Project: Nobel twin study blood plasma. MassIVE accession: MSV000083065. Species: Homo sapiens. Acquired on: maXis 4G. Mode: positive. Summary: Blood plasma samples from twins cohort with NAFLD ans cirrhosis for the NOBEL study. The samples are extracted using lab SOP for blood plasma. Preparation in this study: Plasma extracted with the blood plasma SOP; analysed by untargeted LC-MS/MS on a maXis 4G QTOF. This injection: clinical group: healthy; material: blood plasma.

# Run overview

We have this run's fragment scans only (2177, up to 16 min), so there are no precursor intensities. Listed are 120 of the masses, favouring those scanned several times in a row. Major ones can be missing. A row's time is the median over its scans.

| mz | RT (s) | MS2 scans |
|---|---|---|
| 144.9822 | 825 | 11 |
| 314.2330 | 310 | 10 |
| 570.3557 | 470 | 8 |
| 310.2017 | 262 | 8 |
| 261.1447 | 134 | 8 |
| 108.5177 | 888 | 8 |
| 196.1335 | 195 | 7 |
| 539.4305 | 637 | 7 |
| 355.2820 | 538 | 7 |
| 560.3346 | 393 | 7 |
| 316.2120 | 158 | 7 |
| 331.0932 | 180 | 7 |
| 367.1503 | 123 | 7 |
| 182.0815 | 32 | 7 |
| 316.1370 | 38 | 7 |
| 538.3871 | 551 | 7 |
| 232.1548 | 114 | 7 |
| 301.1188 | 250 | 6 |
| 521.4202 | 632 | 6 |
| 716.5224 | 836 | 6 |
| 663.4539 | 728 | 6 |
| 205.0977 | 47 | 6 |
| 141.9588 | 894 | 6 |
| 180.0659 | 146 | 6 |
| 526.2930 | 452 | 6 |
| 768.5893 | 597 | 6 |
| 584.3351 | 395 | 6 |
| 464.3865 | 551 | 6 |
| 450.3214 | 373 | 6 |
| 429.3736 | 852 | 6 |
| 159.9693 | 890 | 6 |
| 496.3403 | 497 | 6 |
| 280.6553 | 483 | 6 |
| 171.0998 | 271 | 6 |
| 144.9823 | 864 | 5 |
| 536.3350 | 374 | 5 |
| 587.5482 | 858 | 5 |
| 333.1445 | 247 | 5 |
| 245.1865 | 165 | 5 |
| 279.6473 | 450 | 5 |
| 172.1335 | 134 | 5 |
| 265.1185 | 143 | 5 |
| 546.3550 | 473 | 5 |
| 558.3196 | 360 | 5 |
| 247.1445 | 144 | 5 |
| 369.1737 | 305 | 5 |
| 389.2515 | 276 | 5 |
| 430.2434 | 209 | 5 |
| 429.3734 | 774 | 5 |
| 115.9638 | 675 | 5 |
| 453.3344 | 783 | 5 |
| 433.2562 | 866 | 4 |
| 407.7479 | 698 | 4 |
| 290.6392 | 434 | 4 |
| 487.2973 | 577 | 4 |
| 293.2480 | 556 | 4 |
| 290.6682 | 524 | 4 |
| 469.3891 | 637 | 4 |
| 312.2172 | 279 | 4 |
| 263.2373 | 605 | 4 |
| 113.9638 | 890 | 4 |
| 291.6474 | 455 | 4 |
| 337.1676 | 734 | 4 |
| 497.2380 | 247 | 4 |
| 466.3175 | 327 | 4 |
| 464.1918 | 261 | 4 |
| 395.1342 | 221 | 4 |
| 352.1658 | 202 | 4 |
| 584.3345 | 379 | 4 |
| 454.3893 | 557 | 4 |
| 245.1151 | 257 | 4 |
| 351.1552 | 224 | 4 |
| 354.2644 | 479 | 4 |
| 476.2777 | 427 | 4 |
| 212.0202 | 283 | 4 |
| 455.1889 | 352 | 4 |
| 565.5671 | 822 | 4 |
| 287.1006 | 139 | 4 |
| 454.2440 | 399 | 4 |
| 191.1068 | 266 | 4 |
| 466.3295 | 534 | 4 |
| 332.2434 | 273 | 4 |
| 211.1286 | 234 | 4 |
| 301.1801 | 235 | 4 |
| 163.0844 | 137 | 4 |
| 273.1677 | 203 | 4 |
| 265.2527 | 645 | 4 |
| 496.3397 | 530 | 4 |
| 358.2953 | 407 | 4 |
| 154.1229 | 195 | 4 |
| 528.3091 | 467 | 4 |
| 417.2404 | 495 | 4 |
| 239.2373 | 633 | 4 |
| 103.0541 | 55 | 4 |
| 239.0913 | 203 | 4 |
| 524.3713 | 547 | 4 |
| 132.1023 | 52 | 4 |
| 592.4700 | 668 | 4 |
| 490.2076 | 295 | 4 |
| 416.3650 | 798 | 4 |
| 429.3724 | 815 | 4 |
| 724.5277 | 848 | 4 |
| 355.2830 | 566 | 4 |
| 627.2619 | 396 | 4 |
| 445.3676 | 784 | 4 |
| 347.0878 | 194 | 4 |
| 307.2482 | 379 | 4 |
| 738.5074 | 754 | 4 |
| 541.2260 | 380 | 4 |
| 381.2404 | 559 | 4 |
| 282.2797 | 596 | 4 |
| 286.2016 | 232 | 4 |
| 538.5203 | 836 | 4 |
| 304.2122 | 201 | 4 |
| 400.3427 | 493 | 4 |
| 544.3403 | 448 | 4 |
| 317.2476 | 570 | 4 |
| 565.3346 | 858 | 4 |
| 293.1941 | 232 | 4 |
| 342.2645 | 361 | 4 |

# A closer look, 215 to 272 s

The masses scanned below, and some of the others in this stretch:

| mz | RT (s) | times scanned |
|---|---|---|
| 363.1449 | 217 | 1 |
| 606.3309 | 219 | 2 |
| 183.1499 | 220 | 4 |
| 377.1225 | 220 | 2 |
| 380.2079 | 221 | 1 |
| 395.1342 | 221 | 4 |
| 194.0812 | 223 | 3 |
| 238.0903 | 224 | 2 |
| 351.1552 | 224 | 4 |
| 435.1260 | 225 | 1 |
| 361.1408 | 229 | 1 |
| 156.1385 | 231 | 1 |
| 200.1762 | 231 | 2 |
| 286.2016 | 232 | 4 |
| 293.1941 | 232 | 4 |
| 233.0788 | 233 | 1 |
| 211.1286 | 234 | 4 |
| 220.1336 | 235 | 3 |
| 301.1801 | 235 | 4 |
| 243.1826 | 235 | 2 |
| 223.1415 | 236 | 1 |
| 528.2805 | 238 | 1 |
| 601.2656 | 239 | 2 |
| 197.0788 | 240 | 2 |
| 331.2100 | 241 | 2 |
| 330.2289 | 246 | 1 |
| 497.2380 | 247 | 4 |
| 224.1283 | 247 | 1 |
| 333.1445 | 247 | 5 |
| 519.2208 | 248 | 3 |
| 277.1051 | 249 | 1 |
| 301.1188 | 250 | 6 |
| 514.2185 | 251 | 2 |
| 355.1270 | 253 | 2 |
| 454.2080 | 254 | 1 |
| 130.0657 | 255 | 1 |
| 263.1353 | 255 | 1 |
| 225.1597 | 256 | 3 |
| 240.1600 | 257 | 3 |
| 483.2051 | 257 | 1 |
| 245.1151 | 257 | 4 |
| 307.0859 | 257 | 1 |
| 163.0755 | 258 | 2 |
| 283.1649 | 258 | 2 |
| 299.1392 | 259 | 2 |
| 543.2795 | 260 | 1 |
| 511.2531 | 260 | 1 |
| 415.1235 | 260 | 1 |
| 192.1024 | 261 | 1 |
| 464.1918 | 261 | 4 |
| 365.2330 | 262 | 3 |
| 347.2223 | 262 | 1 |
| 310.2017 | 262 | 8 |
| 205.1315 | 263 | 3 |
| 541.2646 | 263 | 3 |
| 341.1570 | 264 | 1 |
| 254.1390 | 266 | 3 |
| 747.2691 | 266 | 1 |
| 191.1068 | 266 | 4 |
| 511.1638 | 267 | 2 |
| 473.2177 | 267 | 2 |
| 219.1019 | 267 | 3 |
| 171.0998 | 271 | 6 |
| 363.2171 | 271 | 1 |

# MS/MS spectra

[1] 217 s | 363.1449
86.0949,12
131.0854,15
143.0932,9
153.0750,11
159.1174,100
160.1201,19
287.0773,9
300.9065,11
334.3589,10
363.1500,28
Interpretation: Fragments with one fitting formula: 159.1174 C12H15+, 143.0932 C5H11N4O+, 131.0854 C10H11+. Ranked ion formulas (unconfirmed): C12H23N6O5S+ 0.23. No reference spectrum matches.

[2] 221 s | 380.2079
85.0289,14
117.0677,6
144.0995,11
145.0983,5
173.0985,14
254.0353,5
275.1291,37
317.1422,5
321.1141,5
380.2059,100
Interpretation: Ion formula probably C20H30NO6+. This scan alone may not settle the call.

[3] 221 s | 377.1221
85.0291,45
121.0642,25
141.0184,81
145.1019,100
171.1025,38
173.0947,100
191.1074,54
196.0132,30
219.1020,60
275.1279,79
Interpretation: Fragments with one fitting formula: 141.0184 C6H5O4+. No formula scored well. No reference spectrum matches.

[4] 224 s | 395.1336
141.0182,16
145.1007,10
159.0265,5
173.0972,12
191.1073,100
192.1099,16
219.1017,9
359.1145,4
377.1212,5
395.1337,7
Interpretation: Ion formula C19H23O9+; adduct and structure open. This scan alone may not settle the call. (p = 0.98).
Candidates for C19H24O10 [M+H-H2O]+, with the chance of each:
CC(Cc1ccc(C(C)C(=O)OC2OC(C(=O)O)C(O)C(O)C2O)cc1)C(=O)O 15%
something else 85%
Annotated peaks:
141.0182: C6H5O4+
145.1007: C11H13+
191.1073: C12H15O2+
219.1017: C13H15O3+
395.1337: precursor

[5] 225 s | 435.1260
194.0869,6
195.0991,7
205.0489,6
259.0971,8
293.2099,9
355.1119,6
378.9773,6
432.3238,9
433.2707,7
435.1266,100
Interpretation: Ion formula probably C19H24NaO10+. This scan alone may not settle the call.

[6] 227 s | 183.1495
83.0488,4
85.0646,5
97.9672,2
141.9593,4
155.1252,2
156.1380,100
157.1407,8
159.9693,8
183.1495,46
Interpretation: C10H19N2O+; most likely C10H18N2O as [M+H]+. No structure assigned. (p = 0.98).
Annotated peaks:
85.0646: C5H9O+ (loss of C5H10N2)
156.1380: C9H18NO+ (loss of HCN)
183.1495: precursor

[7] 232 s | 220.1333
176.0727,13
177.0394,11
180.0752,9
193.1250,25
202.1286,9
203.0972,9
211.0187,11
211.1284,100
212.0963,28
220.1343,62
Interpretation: Ion formula probably C13H18NO2+. This scan alone may not settle the call. Some main peaks are unassigned, so the spectrum may be mixed.

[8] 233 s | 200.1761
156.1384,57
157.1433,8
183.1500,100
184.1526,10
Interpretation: Ion formula C10H22N3O+; adduct and structure open. (p = 1.00).
Candidates for C10H18N2O [M+NH4]+, with the chance of each:
N-(1-cyano-2-methylpropyl)-2,2-dimethylpropanamide, CC(C)C(C#N)NC(=O)C(C)(C)C 10%
N-(2-cyanobutan-2-yl)-2,2-dimethylpropanamide, CCC(C)(C#N)NC(=O)C(C)(C)C 10%
N-(1-cyanobutyl)-2,2-dimethylpropanamide, CCCC(C#N)NC(=O)C(C)(C)C 6%
N-(1-cyano-2-methylpropyl)-3-methylbutanamide, CC(C)CC(=O)NC(C#N)C(C)C 5%
something else 69%
Annotated peaks:
156.1384: C9H18NO+ (loss of CH4N2)
183.1500: C10H19N2O+ (loss of NH3)

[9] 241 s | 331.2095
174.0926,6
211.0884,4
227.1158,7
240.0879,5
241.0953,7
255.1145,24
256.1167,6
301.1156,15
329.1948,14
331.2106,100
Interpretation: No formula scored well. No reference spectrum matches.

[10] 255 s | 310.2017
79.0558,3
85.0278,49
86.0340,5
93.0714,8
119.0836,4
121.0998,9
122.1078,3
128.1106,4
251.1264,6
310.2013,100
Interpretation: Ion formula C17H28NO4+; adduct and structure open. (p = 0.95).
Annotated peaks:
85.0278: C4H5O2+
310.2013: precursor

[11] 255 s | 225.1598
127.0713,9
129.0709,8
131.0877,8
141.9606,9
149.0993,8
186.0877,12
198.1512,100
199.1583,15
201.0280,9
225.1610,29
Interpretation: Ion formula probably C12H21N2O2+. This scan alone may not settle the call. Some main peaks are unassigned, so the spectrum may be mixed.

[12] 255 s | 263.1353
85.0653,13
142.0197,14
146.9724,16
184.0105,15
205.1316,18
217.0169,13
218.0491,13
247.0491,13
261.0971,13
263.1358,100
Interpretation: Fragments with one fitting formula: 85.0653 C5H9O+. No formula scored well. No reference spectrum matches.

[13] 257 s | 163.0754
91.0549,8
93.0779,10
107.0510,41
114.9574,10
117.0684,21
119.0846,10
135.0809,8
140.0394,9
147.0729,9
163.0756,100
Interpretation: Ion formula probably C10H11O2+.

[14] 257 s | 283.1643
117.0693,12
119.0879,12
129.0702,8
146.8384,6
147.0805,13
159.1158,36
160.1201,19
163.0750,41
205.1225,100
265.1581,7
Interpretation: No formula scored well. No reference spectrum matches.

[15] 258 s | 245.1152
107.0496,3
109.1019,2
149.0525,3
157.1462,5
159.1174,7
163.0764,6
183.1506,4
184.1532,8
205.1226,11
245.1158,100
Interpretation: Ion formula probably C13H18NaO3+.

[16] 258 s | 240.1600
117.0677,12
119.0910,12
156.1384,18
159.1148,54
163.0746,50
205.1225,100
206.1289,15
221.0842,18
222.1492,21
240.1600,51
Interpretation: Ion formula C13H22NO3+; adduct and structure open. (p = 0.97).
Candidates for C13H18O3 [M+NH4]+, with the chance of each:
2-Hydroxyibuprofen, CC(C(=O)O)c1ccc(CC(C)(C)O)cc1 26%
something else 74%
Annotated peaks:
156.1384: C9H18NO+ (loss of C4H4O2)
163.0746: C10H11O2+
205.1225: C13H17O2+ (loss of H2O + NH3)
222.1492: C13H20NO2+ (loss of H2O)
240.1600: precursor

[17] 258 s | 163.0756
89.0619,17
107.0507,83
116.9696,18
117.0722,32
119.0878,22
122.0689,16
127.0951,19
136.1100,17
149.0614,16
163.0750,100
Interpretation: Ion formula probably C10H11O2+. Some main peaks are unassigned, so the spectrum may be mixed.

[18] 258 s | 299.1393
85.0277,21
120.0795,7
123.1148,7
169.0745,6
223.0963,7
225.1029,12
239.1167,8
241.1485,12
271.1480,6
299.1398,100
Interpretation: Ion formula probably C17H19N2O3+.

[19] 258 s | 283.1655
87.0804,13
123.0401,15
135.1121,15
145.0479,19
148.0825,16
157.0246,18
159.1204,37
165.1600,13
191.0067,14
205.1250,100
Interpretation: Ion formula probably C14H23N2O4+. This scan alone may not settle the call. Some main peaks are unassigned, so the spectrum may be mixed.

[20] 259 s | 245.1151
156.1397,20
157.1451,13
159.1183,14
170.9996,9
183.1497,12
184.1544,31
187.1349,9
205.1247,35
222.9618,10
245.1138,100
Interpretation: Ion formula C13H18NaO3+; adduct and structure open. Another ion of the same compound would help confirm this. Some main peaks are unassigned, so the spectrum may be mixed.

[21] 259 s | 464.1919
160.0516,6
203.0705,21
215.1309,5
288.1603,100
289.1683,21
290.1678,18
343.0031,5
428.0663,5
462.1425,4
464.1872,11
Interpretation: Ion formula probably C23H30NO9+. (p = 0.79).
Candidates for C23H29NO9 [M+H]+, with the chance of each:
CN1CCC23c4c5ccc(O)c4OC2C(OC2OC(C(=O)O)C(O)C(O)C2O)CCC3C1C5 14%
COc1ccc2c3c1OC1CC(OC4OC(C(=O)O)C(O)C(O)C4O)C=CC31CCN(C)C2 3%
something else 83%
Annotated peaks:
203.0705: C12H11O3+
288.1603: C17H22NO3+
289.1683: C17H23NO3+•
464.1872: precursor

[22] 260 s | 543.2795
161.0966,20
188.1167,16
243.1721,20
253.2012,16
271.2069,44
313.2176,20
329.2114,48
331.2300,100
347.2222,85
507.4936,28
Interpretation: Ion formula probably C27H43O11+. This scan alone may not settle the call.

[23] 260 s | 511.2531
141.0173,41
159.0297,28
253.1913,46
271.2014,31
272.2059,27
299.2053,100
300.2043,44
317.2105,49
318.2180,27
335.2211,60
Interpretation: Ion formula C26H39O10+; adduct and structure open. This scan alone may not settle the call. Some main peaks are unassigned, so the spectrum may be mixed.

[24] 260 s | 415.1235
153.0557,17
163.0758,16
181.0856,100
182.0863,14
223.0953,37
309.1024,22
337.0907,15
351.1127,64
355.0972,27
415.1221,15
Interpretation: Ion formula probably C18H23O11+.

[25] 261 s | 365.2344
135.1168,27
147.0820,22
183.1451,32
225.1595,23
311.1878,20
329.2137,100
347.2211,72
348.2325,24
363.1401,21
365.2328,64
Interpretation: Mass differences fit 2 H2O to 329.2137. Fragments with one fitting formula: 135.1168 C10H15+. No formula scored well. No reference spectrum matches.

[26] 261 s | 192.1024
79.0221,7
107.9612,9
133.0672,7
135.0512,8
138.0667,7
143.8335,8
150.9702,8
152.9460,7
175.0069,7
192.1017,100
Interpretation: Ion formula probably C11H14NO2+. This scan alone may not settle the call.

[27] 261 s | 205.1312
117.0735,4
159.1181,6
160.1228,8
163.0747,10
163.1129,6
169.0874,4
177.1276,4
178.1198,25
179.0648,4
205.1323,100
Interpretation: Ion formula C10H18N2NaO+; adduct and structure open. Another ion of the same compound would help confirm this.

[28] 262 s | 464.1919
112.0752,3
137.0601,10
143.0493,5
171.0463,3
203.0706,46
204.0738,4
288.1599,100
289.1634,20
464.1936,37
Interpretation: C23H30NO9+; most likely C23H29NO9 as [M+H]+. No structure assigned. (p = 0.97). Class: Organooxygen compounds.
Candidates for C23H29NO9 [M+H]+, with the chance of each:
COc1cc(C=CC=CC(=O)N2CCCCC2)ccc1OC1OC(C(=O)O)C(O)C(O)C1O (in silico) 21%
COc1ccc(C=CC=CC(=O)N2CCCCC2)cc1OC1OC(C(=O)O)C(O)C(O)C1O (in silico) 3%
something else 76%
Annotated peaks:
137.0601: C8H9O2+
143.0493: C10H7O+
203.0706: C12H11O3+
288.1599: C17H22NO3+
464.1936: precursor

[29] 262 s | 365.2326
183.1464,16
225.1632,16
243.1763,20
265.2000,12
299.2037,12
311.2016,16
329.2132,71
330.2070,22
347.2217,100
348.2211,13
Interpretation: [M+H]+ of C21H32O5; best candidate, uncertain: Tetrahydrocortisone, CC12CCC(O)CC1CCC1C2C(=O)CC2(C)C1CCC2(O)C(=O)CO.

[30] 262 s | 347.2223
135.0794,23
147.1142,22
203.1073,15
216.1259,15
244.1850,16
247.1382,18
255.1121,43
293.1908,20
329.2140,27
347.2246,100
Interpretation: Mass differences fit 3 H2O to 293.1908. No formula scored well. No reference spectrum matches.

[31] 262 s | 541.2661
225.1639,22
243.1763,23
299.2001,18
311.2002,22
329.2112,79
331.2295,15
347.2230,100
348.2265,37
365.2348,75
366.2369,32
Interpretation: C27H41O11+; most likely C27H40O11 as [M+H]+. No structure assigned. (p = 0.93). Class: Steroids and steroid derivatives.
Candidates for C27H40O11 [M+H]+, with the chance of each:
CC12CCC(OC3OC(C(=O)O)C(O)C(O)C3O)CC1CCC1C2C(=O)CC2(C)C1CCC2(O)C(=O)CO 35%
CC12CCC(O)CC1CCC1C2C(=O)CC2(C)C1CCC2(O)C(=O)COC1OC(C(=O)O)C(O)C(O)C1O 25%
something else 40%
Annotated peaks:
225.1639: C17H21+
299.2001: C20H27O2+
311.2002: C21H27O2+
329.2112: C21H29O3+
347.2230: C21H31O4+

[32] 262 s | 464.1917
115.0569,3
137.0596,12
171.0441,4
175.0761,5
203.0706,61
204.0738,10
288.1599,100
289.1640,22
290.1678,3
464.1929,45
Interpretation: C23H30NO9+; most likely C23H29NO9 as [M+H]+. No structure assigned. (p = 0.97). Class: Organooxygen compounds.
Candidates for C23H29NO9 [M+H]+, with the chance of each:
COc1cc(C=CC=CC(=O)N2CCCCC2)ccc1OC1OC(C(=O)O)C(O)C(O)C1O (in silico) 21%
COc1ccc(C=CC=CC(=O)N2CCCCC2)cc1OC1OC(C(=O)O)C(O)C(O)C1O (in silico) 3%
something else 76%
Annotated peaks:
137.0596: C8H9O2+
171.0441: C11H7O2+
175.0761: C11H11O2+
203.0706: C12H11O3+
288.1599: C17H22NO3+
464.1929: precursor

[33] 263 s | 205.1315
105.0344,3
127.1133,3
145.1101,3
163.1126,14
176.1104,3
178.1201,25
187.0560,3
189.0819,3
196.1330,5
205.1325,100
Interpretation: Ion formula C10H18N2NaO+; adduct and structure open. Another ion of the same compound would help confirm this.

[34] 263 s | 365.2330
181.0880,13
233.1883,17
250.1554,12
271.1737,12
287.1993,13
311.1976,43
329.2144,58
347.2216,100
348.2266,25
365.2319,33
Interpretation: [M+H]+ of C21H32O5; best candidate, uncertain: Tetrahydrocortisone, CC12CCC(O)CC1CCC1C2C(=O)CC2(C)C1CCC2(O)C(=O)CO.

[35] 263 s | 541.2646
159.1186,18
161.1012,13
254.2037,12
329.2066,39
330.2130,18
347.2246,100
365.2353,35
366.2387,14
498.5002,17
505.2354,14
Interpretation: Ion formula C27H41O11+; adduct and structure open. This scan alone may not settle the call.

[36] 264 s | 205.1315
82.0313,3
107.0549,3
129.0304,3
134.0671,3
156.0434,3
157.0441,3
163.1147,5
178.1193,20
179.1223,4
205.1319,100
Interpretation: Ion formula C10H18N2NaO+; adduct and structure open. Another ion of the same compound would help confirm this.

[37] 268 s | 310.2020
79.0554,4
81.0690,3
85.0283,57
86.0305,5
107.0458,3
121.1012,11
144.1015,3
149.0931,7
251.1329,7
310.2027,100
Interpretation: Ion formula C17H28NO4+; adduct and structure open. This scan alone may not settle the call. (p = 0.97).
Annotated peaks:
81.0690: C6H9+
85.0283: C4H5O2+
121.1012: C9H13+
144.1015: C7H14NO2+
310.2027: precursor

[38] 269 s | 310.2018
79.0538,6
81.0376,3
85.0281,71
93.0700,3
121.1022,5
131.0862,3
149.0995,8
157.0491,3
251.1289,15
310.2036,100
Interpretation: acylcarnitine; CAR 10:3; C17H27NO4; [M+H]+.
Annotated peaks:
79.0538: C6H7+
85.0281: C4H5O2+
121.1022: C9H13+
131.0862: C10H11+
157.0491: C7H9O4+
310.2036: precursor

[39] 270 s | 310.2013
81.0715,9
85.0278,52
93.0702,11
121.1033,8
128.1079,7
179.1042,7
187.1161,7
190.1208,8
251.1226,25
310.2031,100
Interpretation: Ion formula C17H28NO4+; adduct and structure open.

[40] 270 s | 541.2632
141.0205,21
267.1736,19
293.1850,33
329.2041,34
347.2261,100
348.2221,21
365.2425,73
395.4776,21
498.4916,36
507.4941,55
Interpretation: Ion formula C27H41O11+; adduct and structure open. This scan alone may not settle the call. Some main peaks are unassigned, so the spectrum may be mixed.

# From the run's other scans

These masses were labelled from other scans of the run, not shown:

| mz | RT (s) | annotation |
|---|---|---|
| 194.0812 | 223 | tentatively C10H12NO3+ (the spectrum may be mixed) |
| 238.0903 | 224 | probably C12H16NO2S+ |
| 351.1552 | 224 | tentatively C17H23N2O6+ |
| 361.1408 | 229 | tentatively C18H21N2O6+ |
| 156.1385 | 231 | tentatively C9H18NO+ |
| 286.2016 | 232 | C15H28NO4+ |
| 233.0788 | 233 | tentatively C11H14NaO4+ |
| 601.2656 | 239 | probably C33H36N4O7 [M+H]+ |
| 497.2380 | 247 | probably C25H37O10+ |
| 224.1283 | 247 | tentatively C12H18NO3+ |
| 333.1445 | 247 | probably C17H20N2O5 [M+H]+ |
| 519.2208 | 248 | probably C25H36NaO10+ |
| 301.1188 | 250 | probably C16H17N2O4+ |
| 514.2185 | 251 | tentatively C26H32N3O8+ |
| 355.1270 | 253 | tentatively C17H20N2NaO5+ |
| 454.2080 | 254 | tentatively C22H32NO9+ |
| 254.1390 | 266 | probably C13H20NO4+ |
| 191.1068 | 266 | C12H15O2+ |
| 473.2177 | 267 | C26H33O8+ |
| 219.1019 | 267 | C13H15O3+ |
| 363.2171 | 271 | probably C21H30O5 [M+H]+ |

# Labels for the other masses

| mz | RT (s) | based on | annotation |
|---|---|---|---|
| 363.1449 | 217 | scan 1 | no label |
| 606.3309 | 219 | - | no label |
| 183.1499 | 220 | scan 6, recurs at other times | probably C10H18N2O [M+H]+ (perhaps background, or a peak's tail) |
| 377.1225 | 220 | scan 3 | no label |
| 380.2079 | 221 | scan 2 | tentatively C20H30NO6+ |
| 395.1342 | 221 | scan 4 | probably C19H23O9+ |
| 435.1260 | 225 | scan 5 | tentatively C19H24NaO10+ |
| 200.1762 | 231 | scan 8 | C10H22N3O+ |
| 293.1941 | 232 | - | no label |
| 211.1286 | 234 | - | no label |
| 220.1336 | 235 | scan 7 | tentatively C13H18NO2+ (the spectrum may be mixed) |
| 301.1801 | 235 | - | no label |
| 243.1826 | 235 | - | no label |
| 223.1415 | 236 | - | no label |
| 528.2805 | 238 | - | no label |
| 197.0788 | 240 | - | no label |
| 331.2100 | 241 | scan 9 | no label |
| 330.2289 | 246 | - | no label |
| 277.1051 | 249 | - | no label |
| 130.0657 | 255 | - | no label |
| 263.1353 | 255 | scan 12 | no label |
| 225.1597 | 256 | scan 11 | tentatively C12H21N2O2+ (the spectrum may be mixed) |
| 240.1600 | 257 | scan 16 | C13H22NO3+ |
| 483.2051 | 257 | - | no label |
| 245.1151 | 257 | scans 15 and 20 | tentatively C13H18NaO3+ |
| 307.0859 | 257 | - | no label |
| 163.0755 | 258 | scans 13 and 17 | tentatively C10H11O2+ |
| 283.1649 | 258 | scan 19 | tentatively C14H23N2O4+ (the spectrum may be mixed) |
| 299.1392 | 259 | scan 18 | tentatively C17H19N2O3+ |
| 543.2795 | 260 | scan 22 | tentatively C27H43O11+ |
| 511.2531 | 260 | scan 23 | probably C26H39O10+ (the spectrum may be mixed) |
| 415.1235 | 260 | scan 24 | tentatively C18H23O11+ |
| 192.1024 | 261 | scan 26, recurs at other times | tentatively C11H14NO2+ (perhaps background, or a peak's tail) |
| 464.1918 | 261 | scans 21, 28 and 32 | probably C23H29NO9 [M+H]+ |
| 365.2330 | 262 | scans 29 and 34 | tentatively Tetrahydrocortisone, C21H32O5 [M+H]+ |
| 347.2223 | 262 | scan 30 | no label |
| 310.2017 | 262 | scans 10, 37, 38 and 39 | CAR 10:3, C17H27NO4 [M+H]+ |
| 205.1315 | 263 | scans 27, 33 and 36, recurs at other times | probably C10H18N2NaO+ (perhaps background, or a peak's tail) |
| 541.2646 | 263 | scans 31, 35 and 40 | probably C27H40O11 [M+H]+ |
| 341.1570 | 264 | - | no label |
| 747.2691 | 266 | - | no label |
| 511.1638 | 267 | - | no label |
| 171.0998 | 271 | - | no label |